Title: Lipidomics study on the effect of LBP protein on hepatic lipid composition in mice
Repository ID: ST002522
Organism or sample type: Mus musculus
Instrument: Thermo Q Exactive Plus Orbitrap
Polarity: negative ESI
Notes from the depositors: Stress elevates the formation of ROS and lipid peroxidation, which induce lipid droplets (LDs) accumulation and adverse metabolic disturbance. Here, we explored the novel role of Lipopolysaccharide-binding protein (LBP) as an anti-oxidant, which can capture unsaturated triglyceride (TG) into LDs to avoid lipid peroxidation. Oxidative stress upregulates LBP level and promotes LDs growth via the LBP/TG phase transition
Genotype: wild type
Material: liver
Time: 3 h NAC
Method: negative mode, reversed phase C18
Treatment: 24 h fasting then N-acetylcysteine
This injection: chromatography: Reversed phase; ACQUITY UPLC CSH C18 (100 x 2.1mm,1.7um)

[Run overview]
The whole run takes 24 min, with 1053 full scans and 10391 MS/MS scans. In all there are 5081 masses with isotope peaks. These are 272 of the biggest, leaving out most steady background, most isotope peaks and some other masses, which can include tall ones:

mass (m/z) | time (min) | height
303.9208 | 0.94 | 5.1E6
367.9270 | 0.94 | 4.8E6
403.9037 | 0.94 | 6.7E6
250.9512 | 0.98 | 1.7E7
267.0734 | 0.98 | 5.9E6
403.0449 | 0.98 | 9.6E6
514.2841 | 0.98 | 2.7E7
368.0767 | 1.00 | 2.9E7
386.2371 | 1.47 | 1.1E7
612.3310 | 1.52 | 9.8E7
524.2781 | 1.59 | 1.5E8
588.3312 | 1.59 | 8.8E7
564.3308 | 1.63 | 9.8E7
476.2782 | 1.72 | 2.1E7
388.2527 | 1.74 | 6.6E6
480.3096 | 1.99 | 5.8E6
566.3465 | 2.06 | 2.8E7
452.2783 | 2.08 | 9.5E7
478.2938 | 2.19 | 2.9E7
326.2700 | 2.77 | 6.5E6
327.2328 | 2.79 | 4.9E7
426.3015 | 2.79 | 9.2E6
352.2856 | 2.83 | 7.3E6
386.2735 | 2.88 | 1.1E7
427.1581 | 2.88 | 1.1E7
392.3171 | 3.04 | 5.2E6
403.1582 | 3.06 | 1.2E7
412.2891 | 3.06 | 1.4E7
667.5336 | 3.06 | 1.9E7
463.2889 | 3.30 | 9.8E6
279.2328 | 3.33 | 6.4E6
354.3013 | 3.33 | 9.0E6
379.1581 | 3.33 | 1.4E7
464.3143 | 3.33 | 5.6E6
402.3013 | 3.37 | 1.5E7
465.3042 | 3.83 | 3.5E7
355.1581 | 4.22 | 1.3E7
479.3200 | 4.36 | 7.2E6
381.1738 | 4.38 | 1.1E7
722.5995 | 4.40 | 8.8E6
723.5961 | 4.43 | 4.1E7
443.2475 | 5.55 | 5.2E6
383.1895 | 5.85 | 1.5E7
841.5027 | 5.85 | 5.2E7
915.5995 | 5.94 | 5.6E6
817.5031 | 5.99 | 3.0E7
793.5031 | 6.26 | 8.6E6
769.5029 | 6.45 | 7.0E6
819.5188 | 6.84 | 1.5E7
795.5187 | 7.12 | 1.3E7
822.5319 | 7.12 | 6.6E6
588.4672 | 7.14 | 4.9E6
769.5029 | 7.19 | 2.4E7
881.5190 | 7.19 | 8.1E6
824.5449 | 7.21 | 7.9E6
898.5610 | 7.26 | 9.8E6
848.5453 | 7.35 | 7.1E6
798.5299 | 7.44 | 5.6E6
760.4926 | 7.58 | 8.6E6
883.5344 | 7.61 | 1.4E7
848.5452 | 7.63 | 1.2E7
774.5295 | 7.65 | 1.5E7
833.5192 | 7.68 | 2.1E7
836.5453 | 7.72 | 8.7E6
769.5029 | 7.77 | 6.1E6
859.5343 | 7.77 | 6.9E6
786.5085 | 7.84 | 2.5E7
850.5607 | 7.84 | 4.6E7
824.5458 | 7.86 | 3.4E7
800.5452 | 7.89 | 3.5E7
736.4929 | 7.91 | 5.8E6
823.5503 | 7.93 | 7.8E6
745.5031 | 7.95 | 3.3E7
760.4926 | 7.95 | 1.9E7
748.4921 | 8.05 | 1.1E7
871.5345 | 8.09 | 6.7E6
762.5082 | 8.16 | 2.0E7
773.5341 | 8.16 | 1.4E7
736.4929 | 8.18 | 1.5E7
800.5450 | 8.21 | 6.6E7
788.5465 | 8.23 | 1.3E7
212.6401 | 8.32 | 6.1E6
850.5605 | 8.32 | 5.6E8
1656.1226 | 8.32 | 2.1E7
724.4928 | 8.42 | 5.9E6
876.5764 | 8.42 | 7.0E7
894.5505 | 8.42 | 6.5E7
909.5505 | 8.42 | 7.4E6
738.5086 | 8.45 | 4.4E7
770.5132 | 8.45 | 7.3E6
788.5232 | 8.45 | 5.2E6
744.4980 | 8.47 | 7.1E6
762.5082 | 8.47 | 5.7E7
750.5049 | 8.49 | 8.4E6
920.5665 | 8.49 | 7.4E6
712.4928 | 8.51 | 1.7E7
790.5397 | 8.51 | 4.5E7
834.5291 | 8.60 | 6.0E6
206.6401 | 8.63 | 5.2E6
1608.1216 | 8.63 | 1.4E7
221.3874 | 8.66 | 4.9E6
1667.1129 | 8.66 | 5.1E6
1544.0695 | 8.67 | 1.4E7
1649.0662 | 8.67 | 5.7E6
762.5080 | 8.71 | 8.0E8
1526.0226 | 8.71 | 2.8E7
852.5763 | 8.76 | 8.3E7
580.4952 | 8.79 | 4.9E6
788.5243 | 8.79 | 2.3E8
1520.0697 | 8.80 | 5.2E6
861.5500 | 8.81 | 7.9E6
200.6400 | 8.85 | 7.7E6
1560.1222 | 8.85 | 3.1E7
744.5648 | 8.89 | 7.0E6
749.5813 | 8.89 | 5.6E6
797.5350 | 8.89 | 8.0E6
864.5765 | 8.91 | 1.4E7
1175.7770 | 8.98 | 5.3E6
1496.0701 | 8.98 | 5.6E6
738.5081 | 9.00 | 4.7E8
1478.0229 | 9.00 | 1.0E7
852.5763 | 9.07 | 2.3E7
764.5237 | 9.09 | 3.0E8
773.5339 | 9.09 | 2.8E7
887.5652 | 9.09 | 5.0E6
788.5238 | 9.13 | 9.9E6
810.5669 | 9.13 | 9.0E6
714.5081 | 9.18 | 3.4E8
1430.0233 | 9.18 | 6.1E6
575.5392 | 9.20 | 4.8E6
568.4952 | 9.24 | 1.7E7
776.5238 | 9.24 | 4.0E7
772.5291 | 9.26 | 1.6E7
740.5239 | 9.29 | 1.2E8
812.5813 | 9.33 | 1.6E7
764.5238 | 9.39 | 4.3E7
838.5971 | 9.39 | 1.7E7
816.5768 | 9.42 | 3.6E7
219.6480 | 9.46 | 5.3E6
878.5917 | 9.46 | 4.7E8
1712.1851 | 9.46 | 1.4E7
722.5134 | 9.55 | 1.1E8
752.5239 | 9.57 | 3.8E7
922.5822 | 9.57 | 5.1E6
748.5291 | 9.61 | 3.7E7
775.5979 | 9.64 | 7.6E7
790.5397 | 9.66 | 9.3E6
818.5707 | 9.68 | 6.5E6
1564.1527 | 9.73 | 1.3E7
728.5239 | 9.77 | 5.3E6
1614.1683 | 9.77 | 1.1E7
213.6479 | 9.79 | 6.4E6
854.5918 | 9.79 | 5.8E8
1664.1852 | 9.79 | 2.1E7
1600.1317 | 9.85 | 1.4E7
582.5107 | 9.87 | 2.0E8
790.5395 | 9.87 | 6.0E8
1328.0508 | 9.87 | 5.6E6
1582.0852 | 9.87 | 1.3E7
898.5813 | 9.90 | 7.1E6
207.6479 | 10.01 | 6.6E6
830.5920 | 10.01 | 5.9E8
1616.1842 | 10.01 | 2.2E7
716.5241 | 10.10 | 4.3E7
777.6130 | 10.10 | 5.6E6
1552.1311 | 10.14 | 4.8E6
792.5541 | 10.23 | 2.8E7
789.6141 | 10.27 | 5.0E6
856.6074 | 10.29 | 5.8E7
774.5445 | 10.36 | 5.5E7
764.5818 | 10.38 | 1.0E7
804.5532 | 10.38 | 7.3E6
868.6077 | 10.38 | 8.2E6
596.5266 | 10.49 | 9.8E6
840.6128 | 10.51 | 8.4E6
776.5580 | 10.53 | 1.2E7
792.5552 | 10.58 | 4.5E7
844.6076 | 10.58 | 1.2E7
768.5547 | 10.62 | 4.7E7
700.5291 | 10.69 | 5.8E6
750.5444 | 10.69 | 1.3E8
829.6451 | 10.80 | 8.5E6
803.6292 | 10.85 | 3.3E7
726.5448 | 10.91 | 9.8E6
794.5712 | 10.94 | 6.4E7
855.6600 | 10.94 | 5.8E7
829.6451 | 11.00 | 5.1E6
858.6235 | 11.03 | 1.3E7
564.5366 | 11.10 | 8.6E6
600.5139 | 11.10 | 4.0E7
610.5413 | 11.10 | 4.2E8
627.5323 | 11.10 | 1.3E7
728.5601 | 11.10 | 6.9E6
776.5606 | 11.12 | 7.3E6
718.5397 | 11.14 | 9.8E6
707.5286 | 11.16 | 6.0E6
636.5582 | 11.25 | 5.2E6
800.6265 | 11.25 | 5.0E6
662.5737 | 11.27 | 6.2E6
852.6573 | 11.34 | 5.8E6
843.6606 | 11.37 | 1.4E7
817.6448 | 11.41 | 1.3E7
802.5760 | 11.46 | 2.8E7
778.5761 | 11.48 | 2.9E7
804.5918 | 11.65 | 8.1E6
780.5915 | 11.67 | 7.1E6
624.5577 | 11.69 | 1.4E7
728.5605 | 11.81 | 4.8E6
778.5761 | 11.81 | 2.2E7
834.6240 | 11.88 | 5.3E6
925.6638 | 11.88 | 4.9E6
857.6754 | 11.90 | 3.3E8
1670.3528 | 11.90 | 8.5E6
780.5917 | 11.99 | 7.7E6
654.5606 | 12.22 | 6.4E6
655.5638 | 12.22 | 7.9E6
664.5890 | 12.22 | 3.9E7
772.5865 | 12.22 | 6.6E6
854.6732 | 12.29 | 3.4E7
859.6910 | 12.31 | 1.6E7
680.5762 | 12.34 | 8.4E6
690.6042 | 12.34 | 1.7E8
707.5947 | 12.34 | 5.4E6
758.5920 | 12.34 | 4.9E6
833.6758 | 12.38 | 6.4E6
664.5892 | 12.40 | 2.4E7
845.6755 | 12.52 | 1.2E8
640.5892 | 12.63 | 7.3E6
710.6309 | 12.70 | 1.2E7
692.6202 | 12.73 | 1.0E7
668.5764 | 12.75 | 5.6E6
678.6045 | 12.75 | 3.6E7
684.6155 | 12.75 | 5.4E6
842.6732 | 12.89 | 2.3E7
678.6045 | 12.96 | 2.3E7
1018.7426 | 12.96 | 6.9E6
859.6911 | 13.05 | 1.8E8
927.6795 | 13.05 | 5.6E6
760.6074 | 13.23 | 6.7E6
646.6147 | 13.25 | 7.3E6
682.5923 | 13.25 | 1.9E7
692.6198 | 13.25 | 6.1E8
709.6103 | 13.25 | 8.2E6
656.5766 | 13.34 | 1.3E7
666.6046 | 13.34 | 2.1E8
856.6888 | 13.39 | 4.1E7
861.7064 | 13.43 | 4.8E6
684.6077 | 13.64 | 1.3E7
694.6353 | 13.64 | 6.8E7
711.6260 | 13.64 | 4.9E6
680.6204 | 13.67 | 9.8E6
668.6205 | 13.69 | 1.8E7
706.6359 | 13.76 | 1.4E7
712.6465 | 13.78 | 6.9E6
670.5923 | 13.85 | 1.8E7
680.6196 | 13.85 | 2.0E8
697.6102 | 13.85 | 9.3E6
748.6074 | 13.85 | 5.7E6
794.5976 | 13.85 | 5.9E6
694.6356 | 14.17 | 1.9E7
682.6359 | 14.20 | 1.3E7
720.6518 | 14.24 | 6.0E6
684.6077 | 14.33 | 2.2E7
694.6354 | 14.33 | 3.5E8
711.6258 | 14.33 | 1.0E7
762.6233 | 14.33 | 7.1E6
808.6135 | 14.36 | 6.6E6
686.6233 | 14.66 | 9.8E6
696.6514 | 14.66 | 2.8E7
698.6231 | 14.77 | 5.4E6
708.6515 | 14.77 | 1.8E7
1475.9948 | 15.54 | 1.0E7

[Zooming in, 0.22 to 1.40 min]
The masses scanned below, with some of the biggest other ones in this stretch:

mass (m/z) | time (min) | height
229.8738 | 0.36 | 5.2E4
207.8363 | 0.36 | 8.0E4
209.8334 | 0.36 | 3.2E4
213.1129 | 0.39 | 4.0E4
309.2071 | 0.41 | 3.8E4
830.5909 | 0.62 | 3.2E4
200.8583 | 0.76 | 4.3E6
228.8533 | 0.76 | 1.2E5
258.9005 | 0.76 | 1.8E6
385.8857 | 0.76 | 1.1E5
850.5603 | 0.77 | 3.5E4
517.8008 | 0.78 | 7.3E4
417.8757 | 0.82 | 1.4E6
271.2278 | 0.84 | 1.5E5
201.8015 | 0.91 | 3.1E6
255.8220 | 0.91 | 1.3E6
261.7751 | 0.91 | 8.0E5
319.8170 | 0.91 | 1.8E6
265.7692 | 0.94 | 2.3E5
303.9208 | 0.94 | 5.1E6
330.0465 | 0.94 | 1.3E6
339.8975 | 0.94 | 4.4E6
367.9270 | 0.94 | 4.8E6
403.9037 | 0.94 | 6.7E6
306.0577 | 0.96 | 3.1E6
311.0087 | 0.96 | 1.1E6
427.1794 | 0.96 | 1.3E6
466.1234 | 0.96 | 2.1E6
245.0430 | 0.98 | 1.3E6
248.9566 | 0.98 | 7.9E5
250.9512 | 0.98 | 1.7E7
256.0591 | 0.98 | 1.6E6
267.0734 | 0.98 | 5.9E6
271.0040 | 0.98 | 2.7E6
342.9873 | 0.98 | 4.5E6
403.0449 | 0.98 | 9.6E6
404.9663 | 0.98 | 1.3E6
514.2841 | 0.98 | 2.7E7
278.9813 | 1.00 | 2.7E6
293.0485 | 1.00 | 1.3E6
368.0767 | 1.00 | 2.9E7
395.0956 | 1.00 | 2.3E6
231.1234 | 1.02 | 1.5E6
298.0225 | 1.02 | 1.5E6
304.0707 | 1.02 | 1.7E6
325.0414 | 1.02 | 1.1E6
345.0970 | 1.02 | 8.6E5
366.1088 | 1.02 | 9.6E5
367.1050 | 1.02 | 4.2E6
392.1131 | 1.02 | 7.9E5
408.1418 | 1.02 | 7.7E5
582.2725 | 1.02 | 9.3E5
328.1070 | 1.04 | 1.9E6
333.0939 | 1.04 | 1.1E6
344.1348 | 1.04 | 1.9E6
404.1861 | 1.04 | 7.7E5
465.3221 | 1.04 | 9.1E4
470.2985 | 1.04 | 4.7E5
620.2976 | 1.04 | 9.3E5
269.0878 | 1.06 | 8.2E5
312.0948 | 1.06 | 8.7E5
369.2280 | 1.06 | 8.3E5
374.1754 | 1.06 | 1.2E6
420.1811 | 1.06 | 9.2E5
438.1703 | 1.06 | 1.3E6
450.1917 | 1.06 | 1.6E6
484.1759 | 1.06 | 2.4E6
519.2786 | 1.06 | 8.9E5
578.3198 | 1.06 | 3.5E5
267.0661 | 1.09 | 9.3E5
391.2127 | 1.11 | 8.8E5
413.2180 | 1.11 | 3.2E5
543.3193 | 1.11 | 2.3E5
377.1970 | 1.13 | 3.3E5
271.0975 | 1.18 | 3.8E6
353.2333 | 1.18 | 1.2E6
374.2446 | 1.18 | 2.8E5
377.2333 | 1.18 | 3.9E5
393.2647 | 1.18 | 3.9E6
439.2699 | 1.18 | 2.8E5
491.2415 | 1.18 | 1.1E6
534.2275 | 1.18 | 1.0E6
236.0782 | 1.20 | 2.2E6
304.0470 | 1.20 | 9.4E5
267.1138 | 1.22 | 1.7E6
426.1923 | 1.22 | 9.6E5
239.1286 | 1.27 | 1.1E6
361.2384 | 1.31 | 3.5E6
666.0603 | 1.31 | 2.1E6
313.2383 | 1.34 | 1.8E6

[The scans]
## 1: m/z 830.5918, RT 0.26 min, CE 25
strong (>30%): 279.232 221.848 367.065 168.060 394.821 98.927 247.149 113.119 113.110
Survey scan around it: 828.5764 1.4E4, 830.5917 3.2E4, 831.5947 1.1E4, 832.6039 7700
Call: Likely the lipid PC 36:2 (C44H84NO8P, [M+HCOO]-).

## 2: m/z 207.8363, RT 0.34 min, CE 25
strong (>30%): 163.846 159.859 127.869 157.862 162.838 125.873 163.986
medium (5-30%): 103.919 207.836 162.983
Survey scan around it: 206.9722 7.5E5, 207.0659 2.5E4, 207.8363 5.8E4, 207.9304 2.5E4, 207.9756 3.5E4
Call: Reads as inorganic or metal-containing ion. The spectrum may be mixed.

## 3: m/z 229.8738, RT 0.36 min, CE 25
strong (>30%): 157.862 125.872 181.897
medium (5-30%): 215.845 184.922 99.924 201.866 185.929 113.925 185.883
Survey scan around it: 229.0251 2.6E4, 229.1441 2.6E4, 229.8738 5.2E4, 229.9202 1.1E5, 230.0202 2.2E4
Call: Reads as inorganic or metal-containing ion. The spectrum may be mixed.

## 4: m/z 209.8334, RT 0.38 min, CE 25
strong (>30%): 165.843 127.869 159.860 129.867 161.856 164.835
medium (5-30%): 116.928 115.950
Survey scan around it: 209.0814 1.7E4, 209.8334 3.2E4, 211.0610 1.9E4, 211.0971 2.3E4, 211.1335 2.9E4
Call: Reads as inorganic or metal-containing ion.

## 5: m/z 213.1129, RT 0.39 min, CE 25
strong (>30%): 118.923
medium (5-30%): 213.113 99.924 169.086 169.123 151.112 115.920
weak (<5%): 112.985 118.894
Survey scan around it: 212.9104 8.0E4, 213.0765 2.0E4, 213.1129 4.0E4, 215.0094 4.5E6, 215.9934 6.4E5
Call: No annotation. The spectrum may be mixed.

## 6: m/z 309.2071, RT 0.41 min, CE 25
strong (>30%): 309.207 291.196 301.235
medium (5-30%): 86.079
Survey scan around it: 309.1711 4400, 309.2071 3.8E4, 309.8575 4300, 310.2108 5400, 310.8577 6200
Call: Ion formula C18H29O4-; adduct and structure open.

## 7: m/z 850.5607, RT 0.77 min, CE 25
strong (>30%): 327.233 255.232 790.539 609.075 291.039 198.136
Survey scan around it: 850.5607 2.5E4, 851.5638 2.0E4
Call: PC 16:0_22:6, C46H80NO8P, [M+HCOO]-; phosphatidylcholine by its class-specific fragments.
Peaks:
255.232 C16H31O2-
327.233 C22H31O2-
790.539 C45H77NO8P- loss of C2H4O2

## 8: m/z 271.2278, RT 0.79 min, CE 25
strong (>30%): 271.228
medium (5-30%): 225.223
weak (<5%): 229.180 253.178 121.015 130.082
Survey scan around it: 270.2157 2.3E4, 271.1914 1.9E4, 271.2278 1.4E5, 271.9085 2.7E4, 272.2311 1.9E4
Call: Ion formula C16H31O3-; adduct and structure open. Likely class: Fatty Acyls.
Peaks:
225.223 C15H29O- loss of CH2O2
229.180 C13H25O3- loss of C3H6
271.228 precursor

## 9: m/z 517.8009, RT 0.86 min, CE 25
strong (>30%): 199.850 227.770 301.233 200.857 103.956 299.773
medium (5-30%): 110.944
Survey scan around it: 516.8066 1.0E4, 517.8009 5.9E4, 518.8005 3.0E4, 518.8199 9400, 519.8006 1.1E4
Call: Reads as inorganic or metal-containing ion.

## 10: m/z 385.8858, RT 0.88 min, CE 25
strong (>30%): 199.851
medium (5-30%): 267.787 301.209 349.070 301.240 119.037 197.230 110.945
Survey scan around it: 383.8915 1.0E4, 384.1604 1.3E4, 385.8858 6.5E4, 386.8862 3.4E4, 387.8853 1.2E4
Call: Reads as inorganic or metal-containing ion.

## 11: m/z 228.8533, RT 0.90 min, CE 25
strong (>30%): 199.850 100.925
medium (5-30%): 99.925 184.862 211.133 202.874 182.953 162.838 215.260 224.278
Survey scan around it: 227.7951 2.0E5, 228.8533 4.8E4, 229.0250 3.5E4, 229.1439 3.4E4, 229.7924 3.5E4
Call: Reads as inorganic or metal-containing ion. The spectrum may be mixed.

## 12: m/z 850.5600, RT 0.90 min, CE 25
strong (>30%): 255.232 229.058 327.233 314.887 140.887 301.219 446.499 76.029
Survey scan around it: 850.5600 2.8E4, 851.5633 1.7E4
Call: Tentatively the lipid PC 38:6 (C46H80NO8P, [M+HCOO]-).

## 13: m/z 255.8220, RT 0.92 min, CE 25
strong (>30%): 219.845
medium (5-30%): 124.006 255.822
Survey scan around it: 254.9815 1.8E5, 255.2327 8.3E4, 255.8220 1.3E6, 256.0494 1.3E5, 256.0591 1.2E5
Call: Reads as inorganic or metal-containing ion.

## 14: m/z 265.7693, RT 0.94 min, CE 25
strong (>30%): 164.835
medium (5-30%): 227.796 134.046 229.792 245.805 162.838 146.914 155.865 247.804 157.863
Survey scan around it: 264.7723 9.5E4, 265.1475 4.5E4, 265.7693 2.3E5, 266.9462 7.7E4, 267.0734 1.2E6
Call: Reads as inorganic or metal-containing ion.

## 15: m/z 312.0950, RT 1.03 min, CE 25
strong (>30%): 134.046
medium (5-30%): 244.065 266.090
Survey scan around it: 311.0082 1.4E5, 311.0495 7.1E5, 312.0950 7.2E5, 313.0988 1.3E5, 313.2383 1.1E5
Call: Ion formula C11H14N5O6-; adduct and structure open. Likely class: Purine nucleosides.
Peaks:
266.090 C10H12N5O4- loss of CH2O2

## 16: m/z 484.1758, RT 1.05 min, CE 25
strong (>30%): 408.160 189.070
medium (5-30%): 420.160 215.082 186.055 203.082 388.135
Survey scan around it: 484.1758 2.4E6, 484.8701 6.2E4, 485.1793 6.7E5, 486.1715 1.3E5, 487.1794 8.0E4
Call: Ion formula C21H30N3O8S-; adduct and structure open. Likely class: Polypeptides.
Peaks:
189.070 C7H13N2O2S-
203.082 C11H11N2O2-
215.082 C12H11N2O2-
408.160 C19H26N3O5S- loss of C2H4O3
420.160 C20H26N3O5S- loss of CH2O2 + H2O

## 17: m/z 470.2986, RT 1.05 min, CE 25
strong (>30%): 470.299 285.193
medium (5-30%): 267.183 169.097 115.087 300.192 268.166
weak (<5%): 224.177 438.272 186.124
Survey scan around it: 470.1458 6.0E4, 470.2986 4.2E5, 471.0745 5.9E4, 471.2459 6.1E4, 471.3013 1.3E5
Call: Likely formula C22H41N5O6 ([M-H]-, ion C22H40N5O6-).
Peaks:
115.087 C5H11N2O-
169.097 C8H13N2O2-
186.124 C8H16N3O2-
224.177 C12H22N3O-
267.183 C13H23N4O2-
268.166 C13H22N3O3-
285.193 C13H25N4O3-
300.192 C14H26N3O4-
438.272 C21H36N5O5- loss of CH4O
470.299 precursor

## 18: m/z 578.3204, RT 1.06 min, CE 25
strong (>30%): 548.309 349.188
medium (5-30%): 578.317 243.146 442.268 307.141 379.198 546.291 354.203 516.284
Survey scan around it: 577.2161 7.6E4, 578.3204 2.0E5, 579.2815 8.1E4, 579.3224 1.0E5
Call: Best ion formula, uncertain: C28H44N5O8-.
Peaks:
243.146 C10H19N4O3-
307.141 C14H19N4O4-
349.188 C17H25N4O4-
354.203 C17H28N3O5-
379.198 C18H27N4O5-
442.268 C20H36N5O6-
548.309 C27H42N5O7- loss of CH2O
578.317 precursor

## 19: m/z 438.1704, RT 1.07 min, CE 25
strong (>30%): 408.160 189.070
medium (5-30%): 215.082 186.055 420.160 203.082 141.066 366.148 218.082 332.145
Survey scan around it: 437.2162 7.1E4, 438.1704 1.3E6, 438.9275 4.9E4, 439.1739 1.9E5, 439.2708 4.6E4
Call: Likely formula C20H29N3O6S ([M-H]-, ion C20H28N3O6S-). This ion alone may not settle the call.
Peaks:
141.066 C6H9N2O2-
189.070 C7H13N2O2S-
203.082 C11H11N2O2-
215.082 C12H11N2O2-
218.082 C12H12NO3-
366.148 C17H24N3O4S- loss of C3H4O2
408.160 C19H26N3O5S- loss of CH2O
420.160 C20H26N3O5S- loss of H2O

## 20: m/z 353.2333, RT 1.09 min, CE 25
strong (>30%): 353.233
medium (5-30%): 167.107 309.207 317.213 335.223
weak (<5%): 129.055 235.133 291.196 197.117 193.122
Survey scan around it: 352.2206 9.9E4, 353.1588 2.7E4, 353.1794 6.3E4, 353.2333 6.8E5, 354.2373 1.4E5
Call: Likely formula C20H34O5 ([M-H]-, ion C20H33O5-).
Possible structures for C20H34O5 [M-H]- (probability):
dinoprost, CCCCCC(O)C=CC1C(O)CC(O)C1CC=CCCCC(=O)O 0.12
6-beta-Prostaglandin I1, CCCCCC(O)C=CC1C(O)CC2OC(CCCCC(=O)O)CC21 0.08
other 0.80
Peaks:
167.107 C10H15O2-
197.117 C11H17O3-
235.133 C14H19O3-
291.196 C18H27O3- loss of C2H6O2
309.207 C18H29O4- loss of C2H4O
335.223 C20H31O4- loss of H2O
353.233 precursor

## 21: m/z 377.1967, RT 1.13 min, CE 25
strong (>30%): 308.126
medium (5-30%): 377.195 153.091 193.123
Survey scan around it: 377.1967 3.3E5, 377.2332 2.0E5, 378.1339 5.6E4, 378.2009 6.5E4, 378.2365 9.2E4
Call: Best ion formula, uncertain: C21H29O6-.
Peaks:
153.091 C9H13O2-
193.123 C12H17O2-
308.126 C16H20O6-•
377.195 precursor

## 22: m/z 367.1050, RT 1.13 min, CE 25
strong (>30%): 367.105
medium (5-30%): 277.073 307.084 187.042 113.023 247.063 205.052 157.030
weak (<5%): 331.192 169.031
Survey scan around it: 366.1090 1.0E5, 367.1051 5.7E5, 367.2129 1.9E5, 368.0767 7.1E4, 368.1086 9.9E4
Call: Neutral losses: C2H4O2 to 307.084, C6H10O5 to 205.052, C6H12O6 to 187.042.

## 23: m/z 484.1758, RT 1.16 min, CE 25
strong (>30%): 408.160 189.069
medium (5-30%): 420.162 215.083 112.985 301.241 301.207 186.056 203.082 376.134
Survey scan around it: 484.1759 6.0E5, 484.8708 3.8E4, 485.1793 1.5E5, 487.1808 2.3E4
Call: Elutes with scan 19, and together they fit one molecule, C20H29N3O6S, as [M-H]- there and [M+HCOO]- here. The ion is then C21H30N3O8S-.
Peaks:
203.082 C11H11N2O2-
215.083 C12H11N2O2-
376.134 C18H22N3O4S-
408.160 C19H26N3O5S- loss of C2H4O3

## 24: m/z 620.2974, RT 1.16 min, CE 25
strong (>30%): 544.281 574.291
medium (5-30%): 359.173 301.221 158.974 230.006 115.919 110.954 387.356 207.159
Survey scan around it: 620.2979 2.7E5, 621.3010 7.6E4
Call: Best ion formula, uncertain: C26H46N5O10S-.
Peaks:
158.974 C3HN3O3S-•
301.221 C17H33O2S-
544.281 C24H42N5O7S- loss of C2H4O3
574.291 C25H44N5O8S- loss of CH2O2

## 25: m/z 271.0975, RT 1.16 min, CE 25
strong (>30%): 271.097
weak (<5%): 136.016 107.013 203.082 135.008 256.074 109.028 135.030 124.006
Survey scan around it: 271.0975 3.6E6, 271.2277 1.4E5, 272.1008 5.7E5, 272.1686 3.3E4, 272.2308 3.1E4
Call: [M-H]- of C16H16O4; best candidate, uncertain: Angolensin (r), COc1ccc(C(C)C(=O)c2ccc(O)cc2O)cc1. Likely class: Stilbenes.
Possible structures for C16H16O4 [M-H]- (probability):
Angolensin (r), COc1ccc(C(C)C(=O)c2ccc(O)cc2O)cc1 0.60
other 0.40
Peaks:
136.016 C7H4O3-•
256.074 C15H12O4-•
271.097 precursor

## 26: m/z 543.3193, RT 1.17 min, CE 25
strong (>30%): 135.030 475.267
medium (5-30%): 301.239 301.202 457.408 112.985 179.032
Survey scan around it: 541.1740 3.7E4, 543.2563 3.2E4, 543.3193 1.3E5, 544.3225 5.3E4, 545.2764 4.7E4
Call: Tentative formulas, best first: C29H43N4O6- 0.12.

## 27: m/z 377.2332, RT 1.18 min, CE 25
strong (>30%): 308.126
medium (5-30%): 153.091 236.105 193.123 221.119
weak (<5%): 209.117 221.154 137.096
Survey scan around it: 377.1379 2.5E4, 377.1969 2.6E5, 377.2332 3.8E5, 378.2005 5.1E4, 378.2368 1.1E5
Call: Best ion formula, uncertain: C22H33O5-. A better scan would help confirm this. Much of the strong signal is not assigned to this ion.

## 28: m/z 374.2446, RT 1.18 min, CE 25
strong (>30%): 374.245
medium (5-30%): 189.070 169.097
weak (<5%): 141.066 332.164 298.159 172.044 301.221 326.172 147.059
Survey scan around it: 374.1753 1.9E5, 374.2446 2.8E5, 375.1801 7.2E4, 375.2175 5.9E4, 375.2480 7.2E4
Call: Best ion formula, uncertain: C21H32N3O3-. This ion alone may not settle the call.

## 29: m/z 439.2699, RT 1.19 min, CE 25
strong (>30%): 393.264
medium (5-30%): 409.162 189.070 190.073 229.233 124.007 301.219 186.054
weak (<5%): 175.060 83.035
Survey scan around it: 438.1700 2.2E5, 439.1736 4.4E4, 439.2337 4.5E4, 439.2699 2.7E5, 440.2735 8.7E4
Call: Ion formula C24H39O7-; adduct and structure open.
Peaks:
175.060 C7H11O5-
189.070 C15H9-
393.264 C23H37O5- loss of CH2O2

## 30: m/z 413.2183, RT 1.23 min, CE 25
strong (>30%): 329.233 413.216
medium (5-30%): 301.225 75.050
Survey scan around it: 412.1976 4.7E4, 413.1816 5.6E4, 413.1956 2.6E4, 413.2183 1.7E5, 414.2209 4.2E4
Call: Best ion formula, uncertain: C21H33O8-.
Peaks:
329.233 C18H33O5- loss of C3O3
413.216 precursor

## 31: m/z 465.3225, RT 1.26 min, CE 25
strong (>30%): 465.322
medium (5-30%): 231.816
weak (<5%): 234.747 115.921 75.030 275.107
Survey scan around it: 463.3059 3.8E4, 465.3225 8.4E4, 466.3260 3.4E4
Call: Best ion formula, uncertain: C27H45O6-.

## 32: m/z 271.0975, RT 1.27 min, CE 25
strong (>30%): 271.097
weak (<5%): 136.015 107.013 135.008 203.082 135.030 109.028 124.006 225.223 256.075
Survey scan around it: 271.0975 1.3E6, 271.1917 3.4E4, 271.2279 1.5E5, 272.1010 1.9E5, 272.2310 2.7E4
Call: [M-H]- of C16H16O4; best candidate, uncertain: Angolensin (r), COc1ccc(C(C)C(=O)c2ccc(O)cc2O)cc1.

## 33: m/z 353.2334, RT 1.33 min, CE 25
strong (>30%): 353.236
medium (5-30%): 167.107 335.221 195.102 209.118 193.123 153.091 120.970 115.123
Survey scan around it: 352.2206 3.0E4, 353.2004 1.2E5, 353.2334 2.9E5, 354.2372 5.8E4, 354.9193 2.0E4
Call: Likely formula C20H34O5 ([M-H]-, ion C20H33O5-).
Peaks:
153.091 C9H13O2-
167.107 C10H15O2-
193.123 C12H17O2-
195.102 C11H15O3-
209.118 C12H17O3-
353.236 precursor

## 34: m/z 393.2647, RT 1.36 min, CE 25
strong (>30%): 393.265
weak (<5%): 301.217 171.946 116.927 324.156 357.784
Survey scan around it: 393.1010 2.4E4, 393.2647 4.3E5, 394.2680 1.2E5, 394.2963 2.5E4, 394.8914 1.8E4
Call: Best ion formula, uncertain: C23H37O5-.

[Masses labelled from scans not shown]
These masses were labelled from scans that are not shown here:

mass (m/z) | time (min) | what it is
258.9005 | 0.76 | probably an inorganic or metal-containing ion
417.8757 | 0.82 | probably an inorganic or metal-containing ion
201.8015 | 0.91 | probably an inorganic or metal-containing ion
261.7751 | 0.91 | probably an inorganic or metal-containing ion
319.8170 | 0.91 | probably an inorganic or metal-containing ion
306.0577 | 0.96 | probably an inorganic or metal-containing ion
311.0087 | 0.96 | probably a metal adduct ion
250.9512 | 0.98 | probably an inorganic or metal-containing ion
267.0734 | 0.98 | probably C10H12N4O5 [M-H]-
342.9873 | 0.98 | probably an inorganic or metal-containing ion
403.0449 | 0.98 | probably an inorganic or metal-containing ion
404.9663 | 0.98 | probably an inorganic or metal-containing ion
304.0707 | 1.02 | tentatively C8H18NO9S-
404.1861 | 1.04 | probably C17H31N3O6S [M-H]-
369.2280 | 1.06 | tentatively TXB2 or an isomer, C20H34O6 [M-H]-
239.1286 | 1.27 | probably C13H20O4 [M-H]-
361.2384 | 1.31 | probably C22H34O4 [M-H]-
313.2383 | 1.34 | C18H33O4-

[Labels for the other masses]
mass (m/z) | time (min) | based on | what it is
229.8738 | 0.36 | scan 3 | probably an inorganic or metal-containing ion
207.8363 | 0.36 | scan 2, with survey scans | probably an isotope peak of 205.8392
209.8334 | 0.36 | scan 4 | probably an inorganic or metal-containing ion
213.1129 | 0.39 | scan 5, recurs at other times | unassigned (perhaps background, or a peak's tail)
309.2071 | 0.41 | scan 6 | probably C18H29O4-
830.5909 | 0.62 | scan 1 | likely PC 36:2, C44H84NO8P [M+HCOO]-
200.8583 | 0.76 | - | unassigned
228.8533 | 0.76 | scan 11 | probably an inorganic or metal-containing ion
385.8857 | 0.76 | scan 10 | probably an inorganic or metal-containing ion
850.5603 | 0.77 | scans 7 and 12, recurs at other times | PC 16:0_22:6, C46H80NO8P [M+HCOO]- (perhaps background, or a peak's tail)
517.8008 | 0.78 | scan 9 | probably an inorganic or metal-containing ion
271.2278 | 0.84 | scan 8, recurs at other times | C16H31O3- (perhaps background, or a peak's tail)
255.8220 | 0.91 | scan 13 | probably an inorganic or metal-containing ion
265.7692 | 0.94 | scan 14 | probably an inorganic or metal-containing ion
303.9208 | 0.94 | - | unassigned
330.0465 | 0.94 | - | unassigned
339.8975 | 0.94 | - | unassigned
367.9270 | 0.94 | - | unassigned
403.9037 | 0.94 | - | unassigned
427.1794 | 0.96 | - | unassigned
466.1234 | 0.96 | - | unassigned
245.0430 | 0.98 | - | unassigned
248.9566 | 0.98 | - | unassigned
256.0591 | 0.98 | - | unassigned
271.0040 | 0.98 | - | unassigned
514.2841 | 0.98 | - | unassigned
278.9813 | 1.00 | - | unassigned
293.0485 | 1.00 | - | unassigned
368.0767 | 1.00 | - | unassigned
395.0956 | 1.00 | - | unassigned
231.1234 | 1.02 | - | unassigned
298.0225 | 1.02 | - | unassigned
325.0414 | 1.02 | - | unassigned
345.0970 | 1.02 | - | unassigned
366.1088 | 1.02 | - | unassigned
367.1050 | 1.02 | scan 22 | unassigned
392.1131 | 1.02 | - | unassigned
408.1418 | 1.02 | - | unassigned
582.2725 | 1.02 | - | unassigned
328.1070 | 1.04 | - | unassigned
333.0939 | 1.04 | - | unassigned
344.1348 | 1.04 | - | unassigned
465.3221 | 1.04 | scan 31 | tentatively C27H45O6-
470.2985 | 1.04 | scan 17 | probably C22H41N5O6 [M-H]-
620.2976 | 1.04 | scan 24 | tentatively C26H46N5O10S-
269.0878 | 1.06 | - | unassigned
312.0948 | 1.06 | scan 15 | C11H14N5O6-
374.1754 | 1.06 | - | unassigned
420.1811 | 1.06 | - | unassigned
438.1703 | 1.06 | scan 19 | probably C20H29N3O6S [M-H]-
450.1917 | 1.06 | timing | probably [M+HCOO]- of the molecule that gives 404.1861 (C17H31N3O6S)
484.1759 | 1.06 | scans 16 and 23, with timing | probably [M+HCOO]- of the molecule that gives 438.1703 (C20H29N3O6S)
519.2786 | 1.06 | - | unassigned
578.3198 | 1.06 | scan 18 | tentatively C28H44N5O8-
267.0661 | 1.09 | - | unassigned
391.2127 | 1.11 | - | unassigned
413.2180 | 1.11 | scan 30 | tentatively C21H33O8-
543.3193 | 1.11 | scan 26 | unassigned
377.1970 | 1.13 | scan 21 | tentatively C21H29O6-
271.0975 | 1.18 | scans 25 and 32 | tentatively Angolensin (r), C16H16O4 [M-H]-
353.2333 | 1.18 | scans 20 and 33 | probably C20H34O5 [M-H]-
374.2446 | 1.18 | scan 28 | tentatively C21H32N3O3-
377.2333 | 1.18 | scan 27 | tentatively C22H33O5- (the spectrum may be mixed)
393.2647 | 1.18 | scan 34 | tentatively C23H37O5-
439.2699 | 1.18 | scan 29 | C24H39O7-
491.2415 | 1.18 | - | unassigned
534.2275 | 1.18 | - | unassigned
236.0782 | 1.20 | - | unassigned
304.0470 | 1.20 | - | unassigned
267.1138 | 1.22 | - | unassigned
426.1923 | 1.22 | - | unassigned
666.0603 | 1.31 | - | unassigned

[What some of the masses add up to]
- At 1.04 min, 2 masses probably come from one molecule, C17H31N3O6S: 404.1861 [M-H]- and 450.1917 [M+HCOO]-.
- At 1.06 min, 2 masses probably come from one molecule, C20H29N3O6S: 438.1703 [M-H]- and 484.1759 [M+HCOO]-.